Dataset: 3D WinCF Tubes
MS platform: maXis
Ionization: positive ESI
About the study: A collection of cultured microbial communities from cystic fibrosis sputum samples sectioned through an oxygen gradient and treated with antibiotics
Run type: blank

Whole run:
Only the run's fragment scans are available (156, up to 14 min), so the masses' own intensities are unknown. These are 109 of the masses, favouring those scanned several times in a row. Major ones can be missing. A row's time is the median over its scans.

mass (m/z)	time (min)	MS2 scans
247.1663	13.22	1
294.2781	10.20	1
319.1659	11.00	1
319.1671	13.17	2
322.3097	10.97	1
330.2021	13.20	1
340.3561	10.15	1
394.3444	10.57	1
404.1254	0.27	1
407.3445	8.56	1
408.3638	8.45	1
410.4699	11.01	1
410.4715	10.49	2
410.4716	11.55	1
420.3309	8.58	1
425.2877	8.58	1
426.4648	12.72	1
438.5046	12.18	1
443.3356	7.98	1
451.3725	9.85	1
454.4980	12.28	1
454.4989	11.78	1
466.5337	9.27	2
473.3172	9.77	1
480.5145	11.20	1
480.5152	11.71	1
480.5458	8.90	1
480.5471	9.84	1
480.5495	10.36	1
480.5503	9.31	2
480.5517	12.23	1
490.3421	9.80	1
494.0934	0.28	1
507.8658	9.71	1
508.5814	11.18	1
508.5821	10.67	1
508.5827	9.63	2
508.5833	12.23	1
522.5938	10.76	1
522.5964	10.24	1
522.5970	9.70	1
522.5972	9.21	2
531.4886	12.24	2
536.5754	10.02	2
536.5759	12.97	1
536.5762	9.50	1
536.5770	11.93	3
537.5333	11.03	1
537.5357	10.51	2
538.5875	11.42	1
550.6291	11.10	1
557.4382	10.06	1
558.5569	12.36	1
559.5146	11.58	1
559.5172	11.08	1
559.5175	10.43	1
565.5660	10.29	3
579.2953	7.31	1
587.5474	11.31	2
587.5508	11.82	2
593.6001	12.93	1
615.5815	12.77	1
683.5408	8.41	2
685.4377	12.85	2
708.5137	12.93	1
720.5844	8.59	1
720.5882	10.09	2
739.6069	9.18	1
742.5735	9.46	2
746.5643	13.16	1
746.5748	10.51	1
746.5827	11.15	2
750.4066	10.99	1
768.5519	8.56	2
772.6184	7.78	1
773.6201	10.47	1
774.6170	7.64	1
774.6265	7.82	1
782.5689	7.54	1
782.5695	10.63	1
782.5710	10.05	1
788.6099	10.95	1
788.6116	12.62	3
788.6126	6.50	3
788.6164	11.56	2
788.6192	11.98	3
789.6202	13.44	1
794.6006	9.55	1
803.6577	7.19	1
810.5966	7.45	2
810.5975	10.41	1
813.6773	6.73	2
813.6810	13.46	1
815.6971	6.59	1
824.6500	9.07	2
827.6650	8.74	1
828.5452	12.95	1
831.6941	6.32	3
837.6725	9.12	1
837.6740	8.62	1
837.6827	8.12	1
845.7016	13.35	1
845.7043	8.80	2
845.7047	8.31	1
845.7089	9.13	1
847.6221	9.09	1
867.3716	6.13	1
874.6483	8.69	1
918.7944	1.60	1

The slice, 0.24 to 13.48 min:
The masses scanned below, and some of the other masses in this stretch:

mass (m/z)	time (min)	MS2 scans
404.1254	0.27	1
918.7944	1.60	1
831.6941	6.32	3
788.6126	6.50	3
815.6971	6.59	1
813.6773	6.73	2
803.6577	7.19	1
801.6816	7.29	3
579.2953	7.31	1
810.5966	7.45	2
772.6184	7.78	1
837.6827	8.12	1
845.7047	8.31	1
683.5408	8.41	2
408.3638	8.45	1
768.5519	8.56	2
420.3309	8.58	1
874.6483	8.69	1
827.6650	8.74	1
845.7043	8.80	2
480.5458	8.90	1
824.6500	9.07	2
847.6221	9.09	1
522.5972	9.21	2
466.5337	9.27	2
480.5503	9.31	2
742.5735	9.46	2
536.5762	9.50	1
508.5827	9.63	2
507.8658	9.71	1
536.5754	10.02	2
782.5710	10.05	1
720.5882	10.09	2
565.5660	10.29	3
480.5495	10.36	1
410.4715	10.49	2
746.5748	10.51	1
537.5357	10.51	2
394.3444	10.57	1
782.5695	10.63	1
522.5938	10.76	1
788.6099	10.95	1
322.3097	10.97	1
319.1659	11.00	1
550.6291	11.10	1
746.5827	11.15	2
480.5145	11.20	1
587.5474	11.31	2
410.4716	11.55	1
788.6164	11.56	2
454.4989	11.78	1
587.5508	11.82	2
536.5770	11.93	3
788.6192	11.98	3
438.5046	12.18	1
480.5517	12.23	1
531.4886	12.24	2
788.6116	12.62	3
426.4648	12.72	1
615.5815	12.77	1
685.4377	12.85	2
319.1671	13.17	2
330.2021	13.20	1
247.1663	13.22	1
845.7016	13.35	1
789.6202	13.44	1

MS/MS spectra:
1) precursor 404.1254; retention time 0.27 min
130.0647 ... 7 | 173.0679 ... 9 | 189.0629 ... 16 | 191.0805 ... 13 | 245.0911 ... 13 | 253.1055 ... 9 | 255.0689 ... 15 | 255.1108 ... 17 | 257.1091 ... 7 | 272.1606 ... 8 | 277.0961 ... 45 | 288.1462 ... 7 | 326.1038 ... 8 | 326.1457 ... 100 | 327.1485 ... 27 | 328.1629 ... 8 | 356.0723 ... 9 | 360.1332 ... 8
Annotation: Ranked ion formulas (unconfirmed): C19H22N3O5S+, score 0.09. Fragments with one fitting formula: 130.0647 C9H8N+.

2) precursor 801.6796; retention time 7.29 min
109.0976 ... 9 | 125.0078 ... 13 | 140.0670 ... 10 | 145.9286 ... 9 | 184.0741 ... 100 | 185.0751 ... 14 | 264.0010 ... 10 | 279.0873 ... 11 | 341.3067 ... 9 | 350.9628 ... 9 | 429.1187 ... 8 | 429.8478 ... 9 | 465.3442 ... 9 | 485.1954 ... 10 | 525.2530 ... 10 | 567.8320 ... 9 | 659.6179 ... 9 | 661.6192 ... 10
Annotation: SM 41:1;O2, C46H93N2O6P, [M+H]+; sphingomyelin by its class-specific fragments.
Peak assignments:
  465.3442: C23H50N2O5P+

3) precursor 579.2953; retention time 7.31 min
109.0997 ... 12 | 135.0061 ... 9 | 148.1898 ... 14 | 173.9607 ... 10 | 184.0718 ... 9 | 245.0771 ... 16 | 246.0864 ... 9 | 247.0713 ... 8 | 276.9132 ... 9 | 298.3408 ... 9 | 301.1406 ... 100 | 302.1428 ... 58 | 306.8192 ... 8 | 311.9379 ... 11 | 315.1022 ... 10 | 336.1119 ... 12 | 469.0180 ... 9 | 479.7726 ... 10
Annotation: Best ion formula, uncertain: C32H44NaO8+. A better scan would help confirm this. Confidence 0.70.
Peak assignments:
  245.0771: C12H14NaO4+
  247.0713: C15H12NaO2+

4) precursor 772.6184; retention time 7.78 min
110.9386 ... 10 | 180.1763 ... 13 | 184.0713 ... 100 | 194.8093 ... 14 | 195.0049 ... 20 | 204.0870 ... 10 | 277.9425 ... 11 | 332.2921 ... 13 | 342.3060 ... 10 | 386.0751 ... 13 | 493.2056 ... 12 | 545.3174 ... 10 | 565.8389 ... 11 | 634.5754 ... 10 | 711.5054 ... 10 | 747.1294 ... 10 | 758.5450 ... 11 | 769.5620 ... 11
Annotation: [M+H]+ of PC O-36:2, C44H86NO7P (rule-based lipid annotation).
Peak assignments:
  195.0049: C5H8O6P+
  332.2921: C22H38NO+
  634.5754: C40H76NO4+ (C4H11O3P lost)

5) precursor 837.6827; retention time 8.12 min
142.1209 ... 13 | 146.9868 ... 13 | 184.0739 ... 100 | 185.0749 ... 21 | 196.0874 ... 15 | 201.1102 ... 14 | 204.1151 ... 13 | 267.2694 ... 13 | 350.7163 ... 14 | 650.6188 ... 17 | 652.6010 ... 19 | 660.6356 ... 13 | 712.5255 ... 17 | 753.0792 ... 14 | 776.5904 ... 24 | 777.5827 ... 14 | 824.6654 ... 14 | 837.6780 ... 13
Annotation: Composition C47H95N2NaO6P+; not identified further. This ion alone may not settle the call. Confidence 0.91.
Peak assignments:
  142.1209: C8H16NO+
  267.2694: C18H35O+
  837.6780: C47H95N2NaO6P+ (precursor)

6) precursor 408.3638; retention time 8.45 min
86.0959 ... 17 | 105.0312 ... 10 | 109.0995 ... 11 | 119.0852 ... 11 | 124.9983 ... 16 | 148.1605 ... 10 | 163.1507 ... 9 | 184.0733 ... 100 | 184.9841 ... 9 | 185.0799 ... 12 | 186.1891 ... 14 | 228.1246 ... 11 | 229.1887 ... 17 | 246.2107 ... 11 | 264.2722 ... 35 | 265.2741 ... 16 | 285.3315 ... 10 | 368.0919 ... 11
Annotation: Fragments with one fitting formula: 119.0852 C9H11+, 86.0959 C5H12N+.

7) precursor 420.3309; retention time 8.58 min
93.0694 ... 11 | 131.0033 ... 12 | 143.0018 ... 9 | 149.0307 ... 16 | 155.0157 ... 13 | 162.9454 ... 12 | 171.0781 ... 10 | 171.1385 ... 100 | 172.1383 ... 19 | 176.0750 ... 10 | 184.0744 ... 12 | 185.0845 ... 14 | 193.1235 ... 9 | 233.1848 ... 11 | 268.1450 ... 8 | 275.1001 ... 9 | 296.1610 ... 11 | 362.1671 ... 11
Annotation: Ranked ion formulas (unconfirmed): C22H46NO6+, score 0.17. Fragments with one fitting formula: 171.1385 C10H19O2+, 93.0694 C7H9+.

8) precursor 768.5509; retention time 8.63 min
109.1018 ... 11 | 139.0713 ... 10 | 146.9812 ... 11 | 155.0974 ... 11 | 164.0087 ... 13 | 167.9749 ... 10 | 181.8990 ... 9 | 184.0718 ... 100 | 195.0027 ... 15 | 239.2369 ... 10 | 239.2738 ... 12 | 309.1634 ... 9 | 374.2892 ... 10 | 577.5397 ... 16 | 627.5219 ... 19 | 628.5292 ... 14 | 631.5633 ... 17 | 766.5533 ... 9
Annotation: Best ion formula, uncertain: C43H79NO8P+. Confidence 0.74. Class: Glycerophospholipids.
Peak assignments:
  109.1018: C8H13+
  164.0087: C4H7NO4P+
  239.2369: C16H31O+
  239.2738: C17H35+
  309.1634: C24H21+
  374.2892: C20H40NO5+
  628.5292: C40H70NO4+ (C3H9O4P lost)
  631.5633: C41H75O4+ (C2H4NO4P lost)

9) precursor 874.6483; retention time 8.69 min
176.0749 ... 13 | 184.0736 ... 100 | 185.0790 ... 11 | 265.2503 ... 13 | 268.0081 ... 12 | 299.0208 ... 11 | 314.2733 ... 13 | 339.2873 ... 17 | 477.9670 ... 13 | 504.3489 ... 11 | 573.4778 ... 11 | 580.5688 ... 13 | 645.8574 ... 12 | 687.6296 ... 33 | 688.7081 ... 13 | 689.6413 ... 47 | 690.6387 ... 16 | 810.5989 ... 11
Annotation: Level 3: PS 42:1 | C48H92NO10P | [M+H]+.
Peak assignments:
  265.2503: C18H33O+
  339.2873: C21H39O3+
  687.6296: C45H83O4+ (C3H10NO6P lost)
  689.6413: C45H85O4+ (C3H8NO6P lost)
  690.6387: C44H84NO4+ (C4H9O6P lost)
  810.5989: C46H85NO8P+

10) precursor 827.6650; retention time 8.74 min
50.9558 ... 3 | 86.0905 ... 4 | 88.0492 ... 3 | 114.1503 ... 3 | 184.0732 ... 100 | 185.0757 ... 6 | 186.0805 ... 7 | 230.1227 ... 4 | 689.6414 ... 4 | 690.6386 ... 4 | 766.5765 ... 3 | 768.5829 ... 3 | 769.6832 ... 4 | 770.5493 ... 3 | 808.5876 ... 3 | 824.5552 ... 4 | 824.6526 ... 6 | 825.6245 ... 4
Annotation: Best ion formula, uncertain: C47H92N2O7P+.
Peak assignments:
  690.6386: C44H84NO4+ (C3H8NO3P lost)

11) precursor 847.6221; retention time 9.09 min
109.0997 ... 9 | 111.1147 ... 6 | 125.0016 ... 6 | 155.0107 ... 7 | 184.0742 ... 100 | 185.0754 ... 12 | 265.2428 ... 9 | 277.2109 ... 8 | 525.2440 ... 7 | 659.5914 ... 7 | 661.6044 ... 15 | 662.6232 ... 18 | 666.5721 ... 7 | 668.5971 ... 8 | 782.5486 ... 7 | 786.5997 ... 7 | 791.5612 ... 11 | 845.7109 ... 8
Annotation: A weak lead: PS 40:1, C46H88NO10P, [M+H]+. The selected precursor is its M+1 isotope peak. Confidence 0.70.

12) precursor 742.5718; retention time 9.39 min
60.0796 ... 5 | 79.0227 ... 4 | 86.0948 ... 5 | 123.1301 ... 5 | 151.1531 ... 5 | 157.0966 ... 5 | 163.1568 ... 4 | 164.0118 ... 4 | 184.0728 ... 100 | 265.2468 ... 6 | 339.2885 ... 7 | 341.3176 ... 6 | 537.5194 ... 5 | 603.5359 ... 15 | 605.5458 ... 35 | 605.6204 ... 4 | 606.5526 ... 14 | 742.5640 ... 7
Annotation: Level 3: PC O-34:3 | C42H80NO7P | [M+H]+.
Peak assignments:
  60.0796: C3H10N+
  86.0948: C5H12N+
  339.2885: C21H39O3+
  341.3176: C25H41+
  537.5194: C35H69O3+
  603.5359: C39H71O4+ (C3H10NO3P lost)
  605.5458: C39H73O4+ (C3H8NO3P lost)
  605.6204: C41H81O2+ (CNO5P lost)
  606.5526: C35H77NO4P+ (C7H4O3 lost)
  742.5640: C42H81NO7P+ (precursor)

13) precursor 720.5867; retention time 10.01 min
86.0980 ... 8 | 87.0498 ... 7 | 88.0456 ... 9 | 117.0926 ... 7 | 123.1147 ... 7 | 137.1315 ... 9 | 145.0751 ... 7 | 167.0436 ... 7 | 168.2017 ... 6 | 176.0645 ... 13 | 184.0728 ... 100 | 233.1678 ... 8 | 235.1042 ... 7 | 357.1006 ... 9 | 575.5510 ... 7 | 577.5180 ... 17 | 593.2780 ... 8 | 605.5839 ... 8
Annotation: [M+H]+ of PC O-32:0, C40H82NO7P (rule-based lipid annotation).
Peak assignments:
  137.1315: C10H17+
  575.5510: C35H76O3P+ (C5H7NO4 lost)
  577.5180: C37H69O4+

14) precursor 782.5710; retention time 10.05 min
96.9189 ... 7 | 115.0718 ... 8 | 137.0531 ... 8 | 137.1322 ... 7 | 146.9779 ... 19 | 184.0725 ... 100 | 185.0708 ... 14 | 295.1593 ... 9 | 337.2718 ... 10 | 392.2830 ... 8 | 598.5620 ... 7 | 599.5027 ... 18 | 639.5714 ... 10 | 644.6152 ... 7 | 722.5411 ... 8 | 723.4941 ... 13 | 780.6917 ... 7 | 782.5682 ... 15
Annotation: Likely the lipid PC 36:4 (C44H80NO8P, [M+H]+). Confidence 0.74.
Peak assignments:
  137.1322: C10H17+
  337.2718: C21H37O3+
  599.5027: C39H67O4+ (C5H14NO4P lost)
  639.5714: C43H75O3+ (CH6NO5P lost)
  722.5411: C42H77NO6P+ (C2H4O2 lost)
  723.4941: C41H72O8P+ (C3H9N lost)
  782.5682: C44H81NO8P+ (precursor)

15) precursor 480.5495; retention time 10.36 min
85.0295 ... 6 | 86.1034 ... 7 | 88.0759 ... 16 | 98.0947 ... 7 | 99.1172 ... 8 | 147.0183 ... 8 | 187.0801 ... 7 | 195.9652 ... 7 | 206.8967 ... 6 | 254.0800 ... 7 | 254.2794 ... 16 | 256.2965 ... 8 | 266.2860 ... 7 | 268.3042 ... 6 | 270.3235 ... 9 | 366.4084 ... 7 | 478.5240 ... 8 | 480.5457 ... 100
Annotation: Best ion formula, uncertain: C33H70N+.

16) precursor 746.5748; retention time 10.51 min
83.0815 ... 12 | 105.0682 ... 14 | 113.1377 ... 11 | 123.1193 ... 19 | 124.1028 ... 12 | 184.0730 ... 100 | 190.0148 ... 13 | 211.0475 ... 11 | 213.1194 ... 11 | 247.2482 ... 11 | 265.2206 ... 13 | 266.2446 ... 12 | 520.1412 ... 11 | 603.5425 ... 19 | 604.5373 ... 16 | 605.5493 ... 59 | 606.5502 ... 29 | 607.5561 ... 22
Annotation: Best ion formula, uncertain: C41H81NO8P+. Confidence 0.74. Class: Glycerophospholipids.
Peak assignments:
  105.0682: C8H9+
  266.2446: C17H32NO+
  603.5425: C36H76O4P+ (C5H5NO4 lost)
  604.5373: C35H75NO4P+ (C6H6O4 lost)
  605.5493: C39H73O4+ (C2H8NO4P lost)

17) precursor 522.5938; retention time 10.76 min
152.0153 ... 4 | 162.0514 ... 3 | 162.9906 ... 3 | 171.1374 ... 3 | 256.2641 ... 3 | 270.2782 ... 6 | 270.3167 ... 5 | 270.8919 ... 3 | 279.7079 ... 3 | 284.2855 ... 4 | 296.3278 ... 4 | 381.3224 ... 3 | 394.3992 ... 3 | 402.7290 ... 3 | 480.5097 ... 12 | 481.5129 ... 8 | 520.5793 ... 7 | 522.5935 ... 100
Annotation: Best ion formula, uncertain: C36H76N+. A better scan would help confirm this.

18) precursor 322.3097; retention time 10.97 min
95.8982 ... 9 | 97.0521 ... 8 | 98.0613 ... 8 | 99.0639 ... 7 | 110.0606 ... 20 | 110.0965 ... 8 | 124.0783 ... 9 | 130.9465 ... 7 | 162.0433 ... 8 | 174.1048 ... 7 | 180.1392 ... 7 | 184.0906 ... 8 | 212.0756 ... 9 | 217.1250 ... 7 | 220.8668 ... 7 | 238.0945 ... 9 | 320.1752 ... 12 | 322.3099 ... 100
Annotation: Fragments with one fitting formula: 110.0965 C7H12N+, 110.0606 C6H8NO+.

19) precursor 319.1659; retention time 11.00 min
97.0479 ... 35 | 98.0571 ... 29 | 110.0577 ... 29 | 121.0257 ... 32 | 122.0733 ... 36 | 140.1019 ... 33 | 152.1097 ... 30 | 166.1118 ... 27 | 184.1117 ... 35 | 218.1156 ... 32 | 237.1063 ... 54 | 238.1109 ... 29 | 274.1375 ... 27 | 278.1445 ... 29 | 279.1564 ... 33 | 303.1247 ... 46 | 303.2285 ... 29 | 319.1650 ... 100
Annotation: Best ion formula, uncertain: C20H24NaO2+. This ion alone may not settle the call. Much of the strong signal is not assigned to this ion.

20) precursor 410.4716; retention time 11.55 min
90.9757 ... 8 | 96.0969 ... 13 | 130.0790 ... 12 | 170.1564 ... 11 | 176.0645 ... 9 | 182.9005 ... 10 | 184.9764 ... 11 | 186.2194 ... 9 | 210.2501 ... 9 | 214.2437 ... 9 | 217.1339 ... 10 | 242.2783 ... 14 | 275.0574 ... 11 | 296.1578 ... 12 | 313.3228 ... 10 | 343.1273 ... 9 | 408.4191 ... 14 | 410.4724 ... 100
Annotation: Best ion formula, uncertain: C28H60N+.

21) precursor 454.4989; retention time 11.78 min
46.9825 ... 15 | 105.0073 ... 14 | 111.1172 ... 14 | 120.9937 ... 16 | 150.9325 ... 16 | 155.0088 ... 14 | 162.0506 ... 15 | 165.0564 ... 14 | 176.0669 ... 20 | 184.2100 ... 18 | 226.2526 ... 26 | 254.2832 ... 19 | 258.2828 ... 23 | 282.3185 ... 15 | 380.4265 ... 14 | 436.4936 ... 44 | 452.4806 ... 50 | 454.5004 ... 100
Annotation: Best ion formula, uncertain: C30H64NO+. A better scan would help confirm this. Much of the strong signal is not assigned to this ion.

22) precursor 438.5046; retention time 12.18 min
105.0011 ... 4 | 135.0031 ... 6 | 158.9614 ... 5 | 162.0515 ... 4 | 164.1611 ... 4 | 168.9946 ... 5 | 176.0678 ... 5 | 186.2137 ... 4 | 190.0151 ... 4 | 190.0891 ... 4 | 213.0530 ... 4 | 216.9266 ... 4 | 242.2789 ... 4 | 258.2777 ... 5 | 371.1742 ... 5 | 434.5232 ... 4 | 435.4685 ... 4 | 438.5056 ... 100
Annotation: Best ion formula, uncertain: C30H64N+. A better scan would help confirm this.

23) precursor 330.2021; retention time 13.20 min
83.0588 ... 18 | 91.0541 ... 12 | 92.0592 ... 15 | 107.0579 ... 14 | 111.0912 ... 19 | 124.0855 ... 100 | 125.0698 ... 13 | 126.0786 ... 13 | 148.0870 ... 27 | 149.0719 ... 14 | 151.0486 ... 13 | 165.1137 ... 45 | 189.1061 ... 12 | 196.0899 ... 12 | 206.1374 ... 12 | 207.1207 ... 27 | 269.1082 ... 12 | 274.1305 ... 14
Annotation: Ranked ion formulas (unconfirmed): C15H28N3O5+, score 0.13. Fragments with one fitting formula: 111.0912 C6H11N2+, 91.0541 C7H7+.

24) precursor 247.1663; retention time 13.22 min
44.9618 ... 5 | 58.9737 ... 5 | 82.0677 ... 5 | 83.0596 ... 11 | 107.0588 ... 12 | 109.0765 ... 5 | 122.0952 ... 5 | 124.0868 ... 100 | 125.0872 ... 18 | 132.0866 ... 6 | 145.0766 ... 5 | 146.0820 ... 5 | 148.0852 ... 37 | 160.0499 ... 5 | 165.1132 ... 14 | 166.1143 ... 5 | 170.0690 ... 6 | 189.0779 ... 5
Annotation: Composition C12H19N6+; not identified further. Confidence 0.92.
Peak assignments:
  83.0596: C4H7N2+ (C8H12N4 lost)
  107.0588: C6H7N2+ (C6H12N4 lost)
  109.0765: C6H9N2+ (C6H10N4 lost)
  122.0952: C8H12N+ (C4H7N5 lost)
  124.0868: C6H10N3+ (C6H9N3 lost)
  145.0766: C9H9N2+ (C3H10N4 lost)
  148.0852: C8H10N3+ (C4H9N3 lost)
  165.1132: C8H13N4+ (C4H6N2 lost)

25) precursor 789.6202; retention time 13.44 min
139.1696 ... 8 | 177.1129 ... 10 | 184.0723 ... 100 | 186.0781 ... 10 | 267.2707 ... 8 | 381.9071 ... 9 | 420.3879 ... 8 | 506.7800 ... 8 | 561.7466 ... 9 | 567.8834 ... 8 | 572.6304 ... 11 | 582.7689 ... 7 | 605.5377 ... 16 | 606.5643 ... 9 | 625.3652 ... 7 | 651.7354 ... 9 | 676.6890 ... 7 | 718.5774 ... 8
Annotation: Best ion formula, uncertain: C44H87NO8P+. The selected precursor is its M+1 isotope peak. Confidence 0.55.

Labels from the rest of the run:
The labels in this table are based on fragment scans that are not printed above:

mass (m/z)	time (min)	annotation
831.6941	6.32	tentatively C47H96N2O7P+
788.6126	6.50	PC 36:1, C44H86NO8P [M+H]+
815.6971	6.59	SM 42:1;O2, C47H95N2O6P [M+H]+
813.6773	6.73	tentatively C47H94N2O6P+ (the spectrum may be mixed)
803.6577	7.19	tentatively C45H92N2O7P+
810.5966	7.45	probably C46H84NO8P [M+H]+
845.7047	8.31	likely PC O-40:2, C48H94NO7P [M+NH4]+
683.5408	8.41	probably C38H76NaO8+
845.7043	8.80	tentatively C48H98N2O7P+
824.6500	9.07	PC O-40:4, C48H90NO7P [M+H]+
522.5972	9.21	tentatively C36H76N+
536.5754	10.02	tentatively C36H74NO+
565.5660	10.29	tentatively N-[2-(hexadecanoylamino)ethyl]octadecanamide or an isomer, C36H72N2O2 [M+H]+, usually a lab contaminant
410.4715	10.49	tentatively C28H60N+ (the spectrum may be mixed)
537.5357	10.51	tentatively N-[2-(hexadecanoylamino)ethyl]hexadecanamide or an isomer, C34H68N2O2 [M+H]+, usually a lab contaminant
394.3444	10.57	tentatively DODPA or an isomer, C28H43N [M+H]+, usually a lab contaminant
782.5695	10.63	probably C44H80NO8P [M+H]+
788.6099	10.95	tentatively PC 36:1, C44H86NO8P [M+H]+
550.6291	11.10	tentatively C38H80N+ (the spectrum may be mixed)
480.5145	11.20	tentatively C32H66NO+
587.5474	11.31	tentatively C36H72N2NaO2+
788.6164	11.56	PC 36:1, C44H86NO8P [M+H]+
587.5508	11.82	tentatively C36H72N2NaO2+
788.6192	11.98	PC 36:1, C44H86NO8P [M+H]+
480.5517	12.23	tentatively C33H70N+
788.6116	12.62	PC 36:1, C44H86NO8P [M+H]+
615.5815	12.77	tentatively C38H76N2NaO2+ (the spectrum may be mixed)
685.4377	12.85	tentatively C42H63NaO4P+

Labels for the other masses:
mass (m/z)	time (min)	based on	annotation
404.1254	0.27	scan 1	unassigned
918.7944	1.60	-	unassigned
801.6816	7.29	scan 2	SM 41:1;O2, C46H93N2O6P [M+H]+
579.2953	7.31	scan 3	tentatively C32H44NaO8+
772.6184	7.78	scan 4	PC O-36:2, C44H86NO7P [M+H]+
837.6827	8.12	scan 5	probably C47H95N2NaO6P+
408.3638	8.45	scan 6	unassigned
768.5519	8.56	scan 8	tentatively C43H79NO8P+
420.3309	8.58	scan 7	unassigned
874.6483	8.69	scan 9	PS 42:1, C48H92NO10P [M+H]+
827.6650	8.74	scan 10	tentatively C47H92N2O7P+
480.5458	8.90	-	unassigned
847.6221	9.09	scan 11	perhaps an isotope peak of C46H89NO10P+
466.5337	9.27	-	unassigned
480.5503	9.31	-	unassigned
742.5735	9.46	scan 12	PC O-34:3, C42H80NO7P [M+H]+
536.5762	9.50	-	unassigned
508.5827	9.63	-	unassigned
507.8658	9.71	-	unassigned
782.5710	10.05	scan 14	likely PC 36:4, C44H80NO8P [M+H]+
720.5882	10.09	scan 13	PC O-32:0, C40H82NO7P [M+H]+
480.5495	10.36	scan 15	tentatively C33H70N+
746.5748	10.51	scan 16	tentatively C41H81NO8P+
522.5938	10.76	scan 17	tentatively C36H76N+
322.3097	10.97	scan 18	unassigned
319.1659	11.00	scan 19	tentatively C20H24NaO2+ (the spectrum may be mixed)
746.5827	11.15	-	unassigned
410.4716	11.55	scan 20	tentatively C28H60N+
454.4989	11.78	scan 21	tentatively C30H64NO+ (the spectrum may be mixed)
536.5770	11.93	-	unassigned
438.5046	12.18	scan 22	tentatively C30H64N+
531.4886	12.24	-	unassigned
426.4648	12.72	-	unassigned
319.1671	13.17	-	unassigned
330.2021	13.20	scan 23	unassigned
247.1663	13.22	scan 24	C12H19N6+
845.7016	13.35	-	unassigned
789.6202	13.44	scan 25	perhaps an isotope peak of C44H87NO8P+